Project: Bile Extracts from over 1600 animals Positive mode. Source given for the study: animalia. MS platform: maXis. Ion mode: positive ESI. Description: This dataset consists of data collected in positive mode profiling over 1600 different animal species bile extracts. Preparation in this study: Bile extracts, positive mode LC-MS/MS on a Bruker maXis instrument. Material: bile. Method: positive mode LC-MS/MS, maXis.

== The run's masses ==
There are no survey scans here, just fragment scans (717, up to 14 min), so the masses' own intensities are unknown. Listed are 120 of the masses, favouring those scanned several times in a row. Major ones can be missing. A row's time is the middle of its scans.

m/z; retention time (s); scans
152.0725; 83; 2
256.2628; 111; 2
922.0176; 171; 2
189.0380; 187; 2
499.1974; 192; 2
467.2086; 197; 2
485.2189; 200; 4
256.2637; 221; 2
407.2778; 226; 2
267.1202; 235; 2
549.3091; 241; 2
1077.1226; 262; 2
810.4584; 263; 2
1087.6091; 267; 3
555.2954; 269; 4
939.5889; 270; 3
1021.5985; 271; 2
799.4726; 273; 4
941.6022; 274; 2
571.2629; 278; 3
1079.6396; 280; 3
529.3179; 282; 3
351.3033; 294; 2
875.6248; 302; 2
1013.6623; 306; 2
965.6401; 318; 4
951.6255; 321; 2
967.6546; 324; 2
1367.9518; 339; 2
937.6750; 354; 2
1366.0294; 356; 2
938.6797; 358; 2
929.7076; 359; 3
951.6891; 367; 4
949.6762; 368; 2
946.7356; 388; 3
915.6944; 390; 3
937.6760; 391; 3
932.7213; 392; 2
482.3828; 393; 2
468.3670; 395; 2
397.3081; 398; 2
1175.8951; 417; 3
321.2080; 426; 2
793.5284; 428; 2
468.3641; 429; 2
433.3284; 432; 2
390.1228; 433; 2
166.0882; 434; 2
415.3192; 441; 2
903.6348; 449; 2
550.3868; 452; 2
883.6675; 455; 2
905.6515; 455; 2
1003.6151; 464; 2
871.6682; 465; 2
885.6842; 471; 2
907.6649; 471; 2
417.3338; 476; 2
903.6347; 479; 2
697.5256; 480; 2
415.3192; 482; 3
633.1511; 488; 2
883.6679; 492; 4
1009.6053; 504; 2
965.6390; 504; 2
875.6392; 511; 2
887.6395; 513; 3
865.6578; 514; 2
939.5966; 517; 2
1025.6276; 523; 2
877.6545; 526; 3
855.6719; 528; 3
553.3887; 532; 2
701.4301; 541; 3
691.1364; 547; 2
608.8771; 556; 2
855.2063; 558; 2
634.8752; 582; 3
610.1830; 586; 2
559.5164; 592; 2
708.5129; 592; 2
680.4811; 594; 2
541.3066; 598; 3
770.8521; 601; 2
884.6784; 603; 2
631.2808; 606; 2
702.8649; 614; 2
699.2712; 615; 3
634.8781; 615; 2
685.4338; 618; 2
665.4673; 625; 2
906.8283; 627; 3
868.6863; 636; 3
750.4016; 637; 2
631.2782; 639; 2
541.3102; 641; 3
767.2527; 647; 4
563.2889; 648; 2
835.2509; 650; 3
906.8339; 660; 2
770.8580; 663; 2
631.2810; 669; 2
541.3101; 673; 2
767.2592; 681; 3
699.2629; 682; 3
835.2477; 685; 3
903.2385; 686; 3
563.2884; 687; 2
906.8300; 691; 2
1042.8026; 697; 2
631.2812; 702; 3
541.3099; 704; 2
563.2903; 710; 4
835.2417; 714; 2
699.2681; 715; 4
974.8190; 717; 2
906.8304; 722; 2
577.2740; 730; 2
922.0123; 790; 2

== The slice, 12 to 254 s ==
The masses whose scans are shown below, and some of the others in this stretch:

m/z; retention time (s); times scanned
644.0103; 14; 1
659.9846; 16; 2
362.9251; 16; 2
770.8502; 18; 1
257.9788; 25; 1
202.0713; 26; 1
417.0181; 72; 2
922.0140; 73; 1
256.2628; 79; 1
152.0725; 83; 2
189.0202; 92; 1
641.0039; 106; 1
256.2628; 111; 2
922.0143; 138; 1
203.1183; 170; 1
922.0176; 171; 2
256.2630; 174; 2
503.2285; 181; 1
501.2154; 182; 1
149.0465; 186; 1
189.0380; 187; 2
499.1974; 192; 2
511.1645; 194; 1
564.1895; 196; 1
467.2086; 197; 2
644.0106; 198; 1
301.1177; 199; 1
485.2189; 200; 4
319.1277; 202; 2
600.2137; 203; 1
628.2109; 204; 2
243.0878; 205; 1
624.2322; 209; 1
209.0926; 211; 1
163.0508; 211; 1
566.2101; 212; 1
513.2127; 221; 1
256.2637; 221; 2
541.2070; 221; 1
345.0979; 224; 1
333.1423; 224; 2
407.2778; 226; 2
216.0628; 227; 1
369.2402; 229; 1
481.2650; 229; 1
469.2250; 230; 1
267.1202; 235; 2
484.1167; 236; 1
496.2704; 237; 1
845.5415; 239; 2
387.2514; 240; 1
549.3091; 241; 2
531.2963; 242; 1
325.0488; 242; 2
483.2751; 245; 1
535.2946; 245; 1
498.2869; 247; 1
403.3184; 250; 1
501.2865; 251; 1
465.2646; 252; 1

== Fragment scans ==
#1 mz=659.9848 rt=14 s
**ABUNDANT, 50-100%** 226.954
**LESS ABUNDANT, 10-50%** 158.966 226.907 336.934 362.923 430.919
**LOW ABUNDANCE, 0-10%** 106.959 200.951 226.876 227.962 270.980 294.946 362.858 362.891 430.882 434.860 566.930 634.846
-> Reads as inorganic or metal-containing ion. A better scan would help confirm this.

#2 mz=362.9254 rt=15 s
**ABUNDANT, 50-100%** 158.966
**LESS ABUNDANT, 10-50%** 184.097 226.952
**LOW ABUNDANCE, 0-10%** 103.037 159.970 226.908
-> Reads as salt cluster ion. A better scan would help confirm this.

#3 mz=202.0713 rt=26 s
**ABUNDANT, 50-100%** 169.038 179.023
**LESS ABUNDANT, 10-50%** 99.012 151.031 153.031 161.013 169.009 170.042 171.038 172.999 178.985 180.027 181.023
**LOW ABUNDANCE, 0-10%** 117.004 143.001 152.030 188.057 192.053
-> The ion is C7H9N5NaO+. Another ion of the same compound would help confirm this. Much of the strong signal is not assigned to this ion.

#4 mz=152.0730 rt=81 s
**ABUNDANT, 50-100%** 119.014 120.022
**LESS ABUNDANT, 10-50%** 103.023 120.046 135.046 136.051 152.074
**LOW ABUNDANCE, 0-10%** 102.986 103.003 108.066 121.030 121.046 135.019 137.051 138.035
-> Mass differences fit NH3 to 135.046. No formula scored well. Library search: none.

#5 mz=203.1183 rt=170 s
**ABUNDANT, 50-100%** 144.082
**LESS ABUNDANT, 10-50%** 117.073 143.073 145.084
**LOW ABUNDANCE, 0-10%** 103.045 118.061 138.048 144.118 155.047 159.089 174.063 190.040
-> Formula candidates: C12H15N2O+ 0.76. If right, neutral C12H14N2O, [M+H]+. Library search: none.

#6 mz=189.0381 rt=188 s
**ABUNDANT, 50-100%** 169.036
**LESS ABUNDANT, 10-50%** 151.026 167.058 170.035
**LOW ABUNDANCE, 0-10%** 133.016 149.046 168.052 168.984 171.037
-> Best ion formula, uncertain: C5H10NaO6+. Another ion of the same compound would help confirm this. Much of the strong signal is not assigned to this ion.

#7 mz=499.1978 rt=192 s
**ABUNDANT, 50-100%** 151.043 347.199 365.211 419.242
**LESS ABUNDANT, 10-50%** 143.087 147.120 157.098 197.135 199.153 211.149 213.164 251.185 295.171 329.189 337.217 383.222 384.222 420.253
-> Mass differences fit SO3 to 419.242. Small ions: 143.087 C11H11+. No formula scored well. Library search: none.

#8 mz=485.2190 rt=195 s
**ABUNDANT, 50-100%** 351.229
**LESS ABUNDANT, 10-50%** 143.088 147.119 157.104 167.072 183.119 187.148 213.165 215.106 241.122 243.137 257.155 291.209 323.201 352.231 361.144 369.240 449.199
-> Mass differences fit 2 H2O to 449.199. No formula scored well. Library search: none.

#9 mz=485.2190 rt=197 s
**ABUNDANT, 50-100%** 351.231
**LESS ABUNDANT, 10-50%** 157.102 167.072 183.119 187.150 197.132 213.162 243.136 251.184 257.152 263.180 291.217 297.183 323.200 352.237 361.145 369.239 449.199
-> Mass differences fit 2 H2O to 449.199. Small ions: 157.102 C12H13+. No formula scored well. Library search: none.

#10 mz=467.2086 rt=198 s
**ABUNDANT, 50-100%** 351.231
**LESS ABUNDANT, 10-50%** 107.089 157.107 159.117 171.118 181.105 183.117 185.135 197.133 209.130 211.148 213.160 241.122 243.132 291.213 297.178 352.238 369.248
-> No formula scored well. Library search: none.

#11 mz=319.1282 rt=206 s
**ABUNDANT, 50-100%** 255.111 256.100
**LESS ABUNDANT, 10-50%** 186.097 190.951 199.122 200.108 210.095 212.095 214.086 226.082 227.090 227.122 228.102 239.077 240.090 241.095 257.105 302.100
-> Likely formula C16H18N2O5 ([M+H]+, ion C16H19N2O5+).

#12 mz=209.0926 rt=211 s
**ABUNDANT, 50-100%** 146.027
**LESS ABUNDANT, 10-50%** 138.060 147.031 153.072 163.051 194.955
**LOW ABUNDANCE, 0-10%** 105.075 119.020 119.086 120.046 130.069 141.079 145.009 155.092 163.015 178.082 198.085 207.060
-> Mass differences fit C2H6O to 163.051. Small ions: 119.086 C9H11+. No formula scored well. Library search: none.

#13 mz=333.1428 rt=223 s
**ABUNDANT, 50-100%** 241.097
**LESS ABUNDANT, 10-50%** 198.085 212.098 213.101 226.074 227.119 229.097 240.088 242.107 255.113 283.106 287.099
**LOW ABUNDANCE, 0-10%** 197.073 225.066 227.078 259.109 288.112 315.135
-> Likely formula C17H20N2O5 ([M+H]+, ion C17H21N2O5+).

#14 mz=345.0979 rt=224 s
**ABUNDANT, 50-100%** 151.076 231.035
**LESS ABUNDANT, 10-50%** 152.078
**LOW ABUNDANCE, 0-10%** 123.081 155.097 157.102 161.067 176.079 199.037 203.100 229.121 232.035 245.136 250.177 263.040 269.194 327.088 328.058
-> Tentatively gamma-CEHC sulfate, Cc1c(OS(=O)(=O)O)cc2c(c1C)OC(C)(CCC(=O)O)CC2 (C15H20O7S, [M+H]+).
Candidates for C15H20O7S [M+H]+, with the chance of each:
  gamma-CEHC sulfate, Cc1c(OS(=O)(=O)O)cc2c(c1C)OC(C)(CCC(=O)O)CC2: 0.61
  not listed: 0.39

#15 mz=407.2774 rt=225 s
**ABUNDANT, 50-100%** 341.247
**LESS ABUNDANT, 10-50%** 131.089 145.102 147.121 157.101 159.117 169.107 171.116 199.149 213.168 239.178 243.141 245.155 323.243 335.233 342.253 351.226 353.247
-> The ion is C24H39O5+.

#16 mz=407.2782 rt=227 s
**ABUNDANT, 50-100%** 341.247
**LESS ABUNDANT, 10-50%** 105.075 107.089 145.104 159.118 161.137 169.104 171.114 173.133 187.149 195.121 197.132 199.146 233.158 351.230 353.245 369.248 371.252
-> The ion is C24H39O5+.

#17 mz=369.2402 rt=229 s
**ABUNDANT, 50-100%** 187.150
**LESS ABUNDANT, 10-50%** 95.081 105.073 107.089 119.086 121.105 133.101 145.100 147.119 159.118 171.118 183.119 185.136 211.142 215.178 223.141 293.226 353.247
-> Best ion formula, uncertain: C24H33O3+. A better scan would help confirm this.

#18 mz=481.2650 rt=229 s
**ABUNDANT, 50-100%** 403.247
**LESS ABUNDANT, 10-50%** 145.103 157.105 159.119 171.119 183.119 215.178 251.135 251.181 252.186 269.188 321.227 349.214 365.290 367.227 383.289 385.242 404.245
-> Mass differences fit H3PO4 to 383.289. No formula scored well. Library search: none.

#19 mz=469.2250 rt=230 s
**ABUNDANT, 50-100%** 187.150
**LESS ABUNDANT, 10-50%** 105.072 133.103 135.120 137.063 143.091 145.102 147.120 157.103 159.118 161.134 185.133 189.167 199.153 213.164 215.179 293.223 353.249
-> Small ions: 159.118 C12H15+, 157.103 C12H13+. Formula candidates: C24H37O7S+ 0.17. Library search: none.

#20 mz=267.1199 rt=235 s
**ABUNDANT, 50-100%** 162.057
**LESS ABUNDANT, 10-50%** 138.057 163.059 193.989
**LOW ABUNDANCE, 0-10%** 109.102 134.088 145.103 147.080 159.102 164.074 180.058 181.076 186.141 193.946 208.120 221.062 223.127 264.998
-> Best ion formula, uncertain: C14H19O5+. A better scan would help confirm this. Much of the strong signal is not assigned to this ion.

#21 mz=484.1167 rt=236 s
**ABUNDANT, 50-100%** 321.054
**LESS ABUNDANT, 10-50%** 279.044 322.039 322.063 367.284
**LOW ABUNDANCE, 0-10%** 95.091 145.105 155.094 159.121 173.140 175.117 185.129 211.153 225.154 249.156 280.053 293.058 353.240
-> Mass differences fit C6H10O5 to 322.063. No formula scored well. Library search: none.

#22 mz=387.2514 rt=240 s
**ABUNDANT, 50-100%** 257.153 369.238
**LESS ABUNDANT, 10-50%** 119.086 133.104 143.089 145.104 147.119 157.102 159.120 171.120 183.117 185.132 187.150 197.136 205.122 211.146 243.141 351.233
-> The ion is C24H35O4+. Class: Steroids and steroid derivatives.

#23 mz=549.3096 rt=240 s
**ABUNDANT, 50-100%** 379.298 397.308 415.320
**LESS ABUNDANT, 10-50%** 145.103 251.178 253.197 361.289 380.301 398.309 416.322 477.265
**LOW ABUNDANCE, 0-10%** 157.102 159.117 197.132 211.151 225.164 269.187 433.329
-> The ion is C27H49O9S+. A better scan would help confirm this. Much of the strong signal is not assigned to this ion.

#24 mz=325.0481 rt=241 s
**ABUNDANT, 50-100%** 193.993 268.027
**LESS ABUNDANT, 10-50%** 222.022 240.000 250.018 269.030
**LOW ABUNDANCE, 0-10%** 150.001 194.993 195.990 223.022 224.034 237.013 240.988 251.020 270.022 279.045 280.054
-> Mass differences fit C2H5NO2 to 250.018. Formula candidates: C13H13N2O6S+ 0.79. If right, neutral C13H12N2O6S, [M+H]+. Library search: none.

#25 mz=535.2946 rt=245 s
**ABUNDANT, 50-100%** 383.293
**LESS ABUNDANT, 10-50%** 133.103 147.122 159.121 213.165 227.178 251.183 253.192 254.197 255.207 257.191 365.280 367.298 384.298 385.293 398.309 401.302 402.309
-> Best ion formula, uncertain: C26H47O9S+. Much of the strong signal is not assigned to this ion.

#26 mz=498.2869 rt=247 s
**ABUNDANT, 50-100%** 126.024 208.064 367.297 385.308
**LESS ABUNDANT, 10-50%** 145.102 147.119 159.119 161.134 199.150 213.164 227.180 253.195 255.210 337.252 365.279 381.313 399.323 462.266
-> Mass differences fit 2 H2O to 462.266. The ion is C26H44NO6S+.
Candidates, with the chance of each:
  CC(CCC(=O)NCCS(=O)(=O)O)C1C(O)CC2C3C(O)CC4CC(O)CCC4(C)C3CCC21C as [M+H-H2O]+: 0.20
  CC(CCC(=O)NCCS(=O)(=O)O)C1CCC2C3=CCC4CC(O)CCC4(C)C3CC(O)C21C as [M+H]+ (in silico): 0.03
  not listed: 0.77

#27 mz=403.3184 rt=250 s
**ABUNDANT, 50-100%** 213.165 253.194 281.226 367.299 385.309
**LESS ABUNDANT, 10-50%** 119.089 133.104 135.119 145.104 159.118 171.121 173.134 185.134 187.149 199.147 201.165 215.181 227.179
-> Mass differences fit H2O to 385.309, 2 H2O to 367.299. Likely formula C26H46O5 ([M+H-2H2O]+, ion C26H43O3+). Class: Steroids and steroid derivatives.
Candidates for C26H46O5 [M+H-2H2O]+, with the chance of each:
  CC(CCC(O)CCO)C1CCC2C3C(O)CC4CC(O)CCC4(C)C3CC(O)C12C: 0.13
  CC(CCCC(O)CO)C1CCC2C3C(O)CC4CC(O)CCC4(C)C3CC(O)C12C (in silico): 0.05
  CC(O)C(O)CCC(C)C1CCC2C3C(O)CC4CC(O)CCC4(C)C3CC(O)C12C: 0.05
  CC(CC(O)CCCO)C1CCC2C3C(O)CC4CC(O)CCC4(C)C3CC(O)C12C: 0.05
  not listed: 0.72

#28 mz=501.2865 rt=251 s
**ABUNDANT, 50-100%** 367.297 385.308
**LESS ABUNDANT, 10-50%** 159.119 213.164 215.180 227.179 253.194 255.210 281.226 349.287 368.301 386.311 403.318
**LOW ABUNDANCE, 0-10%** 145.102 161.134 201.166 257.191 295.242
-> The ion is C26H45O7S+. Much of the strong signal is not assigned to this ion.

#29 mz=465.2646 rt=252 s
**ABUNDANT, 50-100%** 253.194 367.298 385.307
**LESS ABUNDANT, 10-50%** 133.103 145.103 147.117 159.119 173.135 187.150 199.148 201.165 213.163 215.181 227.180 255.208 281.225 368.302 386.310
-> Likely formula C26H44O7S ([M+H-2H2O]+, ion C26H41O5S+).
Candidates for C26H44O7S [M+H-2H2O]+, with the chance of each:
  C=CC(CCC(C)C1CCC2C3C(O)CC4CC(O)CCC4(C)C3CC(O)C12C)OS(=O)(=O)O (in silico): 0.07
  CC(CC=CCCOS(=O)(=O)O)C1CCC2C3C(O)CC4CC(O)CCC4(C)C3CC(O)C12C (in silico): 0.03
  not listed: 0.90

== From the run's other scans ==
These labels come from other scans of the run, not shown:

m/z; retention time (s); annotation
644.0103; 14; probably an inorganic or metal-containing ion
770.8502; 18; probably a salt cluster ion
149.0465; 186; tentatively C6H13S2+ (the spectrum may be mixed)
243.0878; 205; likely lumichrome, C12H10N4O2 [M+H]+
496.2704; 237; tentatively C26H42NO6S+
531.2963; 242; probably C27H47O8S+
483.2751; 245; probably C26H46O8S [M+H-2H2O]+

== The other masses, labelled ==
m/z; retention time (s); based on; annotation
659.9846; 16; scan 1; probably an inorganic or metal-containing ion
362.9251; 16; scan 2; probably a salt cluster ion
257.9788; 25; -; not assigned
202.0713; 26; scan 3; probably C7H9N5NaO+ (the spectrum may be mixed)
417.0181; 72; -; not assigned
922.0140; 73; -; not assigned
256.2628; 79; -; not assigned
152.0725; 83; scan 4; not assigned
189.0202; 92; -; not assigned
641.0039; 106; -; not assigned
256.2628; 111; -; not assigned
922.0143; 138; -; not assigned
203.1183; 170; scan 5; not assigned
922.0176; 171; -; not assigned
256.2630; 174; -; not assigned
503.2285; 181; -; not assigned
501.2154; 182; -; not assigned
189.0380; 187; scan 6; tentatively C5H10NaO6+ (the spectrum may be mixed)
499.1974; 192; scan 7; not assigned
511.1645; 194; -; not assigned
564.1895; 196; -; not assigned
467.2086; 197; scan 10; not assigned
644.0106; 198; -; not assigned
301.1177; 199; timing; probably [M+H-H2O]+ of the molecule that gives 319.1277 (C16H18N2O5)
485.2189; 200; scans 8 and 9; not assigned
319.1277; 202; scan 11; probably C16H18N2O5 [M+H]+
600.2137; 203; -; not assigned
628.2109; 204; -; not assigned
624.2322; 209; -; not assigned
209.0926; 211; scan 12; not assigned
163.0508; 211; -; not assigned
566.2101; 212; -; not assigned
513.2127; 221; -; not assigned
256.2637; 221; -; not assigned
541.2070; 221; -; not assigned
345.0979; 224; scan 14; tentatively gamma-CEHC sulfate, C15H20O7S [M+H]+
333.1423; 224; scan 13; probably C17H20N2O5 [M+H]+
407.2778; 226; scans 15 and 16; C24H39O5+
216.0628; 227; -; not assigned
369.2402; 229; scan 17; tentatively C24H33O3+
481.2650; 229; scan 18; not assigned
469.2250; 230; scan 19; not assigned
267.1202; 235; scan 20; tentatively C14H19O5+ (the spectrum may be mixed)
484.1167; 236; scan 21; not assigned
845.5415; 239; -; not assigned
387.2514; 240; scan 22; C24H35O4+
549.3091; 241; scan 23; probably C27H49O9S+ (the spectrum may be mixed)
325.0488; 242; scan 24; not assigned
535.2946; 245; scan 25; tentatively C26H47O9S+ (the spectrum may be mixed)
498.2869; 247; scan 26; C26H44NO6S+
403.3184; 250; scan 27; probably C26H46O5 [M+H-2H2O]+
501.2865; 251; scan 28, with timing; probably [M+H]+ of the molecule that gives 465.2646 (C26H44O7S)
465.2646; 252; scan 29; probably C26H44O7S [M+H-2H2O]+

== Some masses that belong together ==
- At 202 s, 2 masses probably come from one molecule, C16H18N2O5: 319.1277 [M+H]+ and 301.1177 [M+H-H2O]+.
- At 252 s, 2 masses probably come from one molecule, C26H44O7S: 465.2646 [M+H-2H2O]+ and 501.2865 [M+H]+.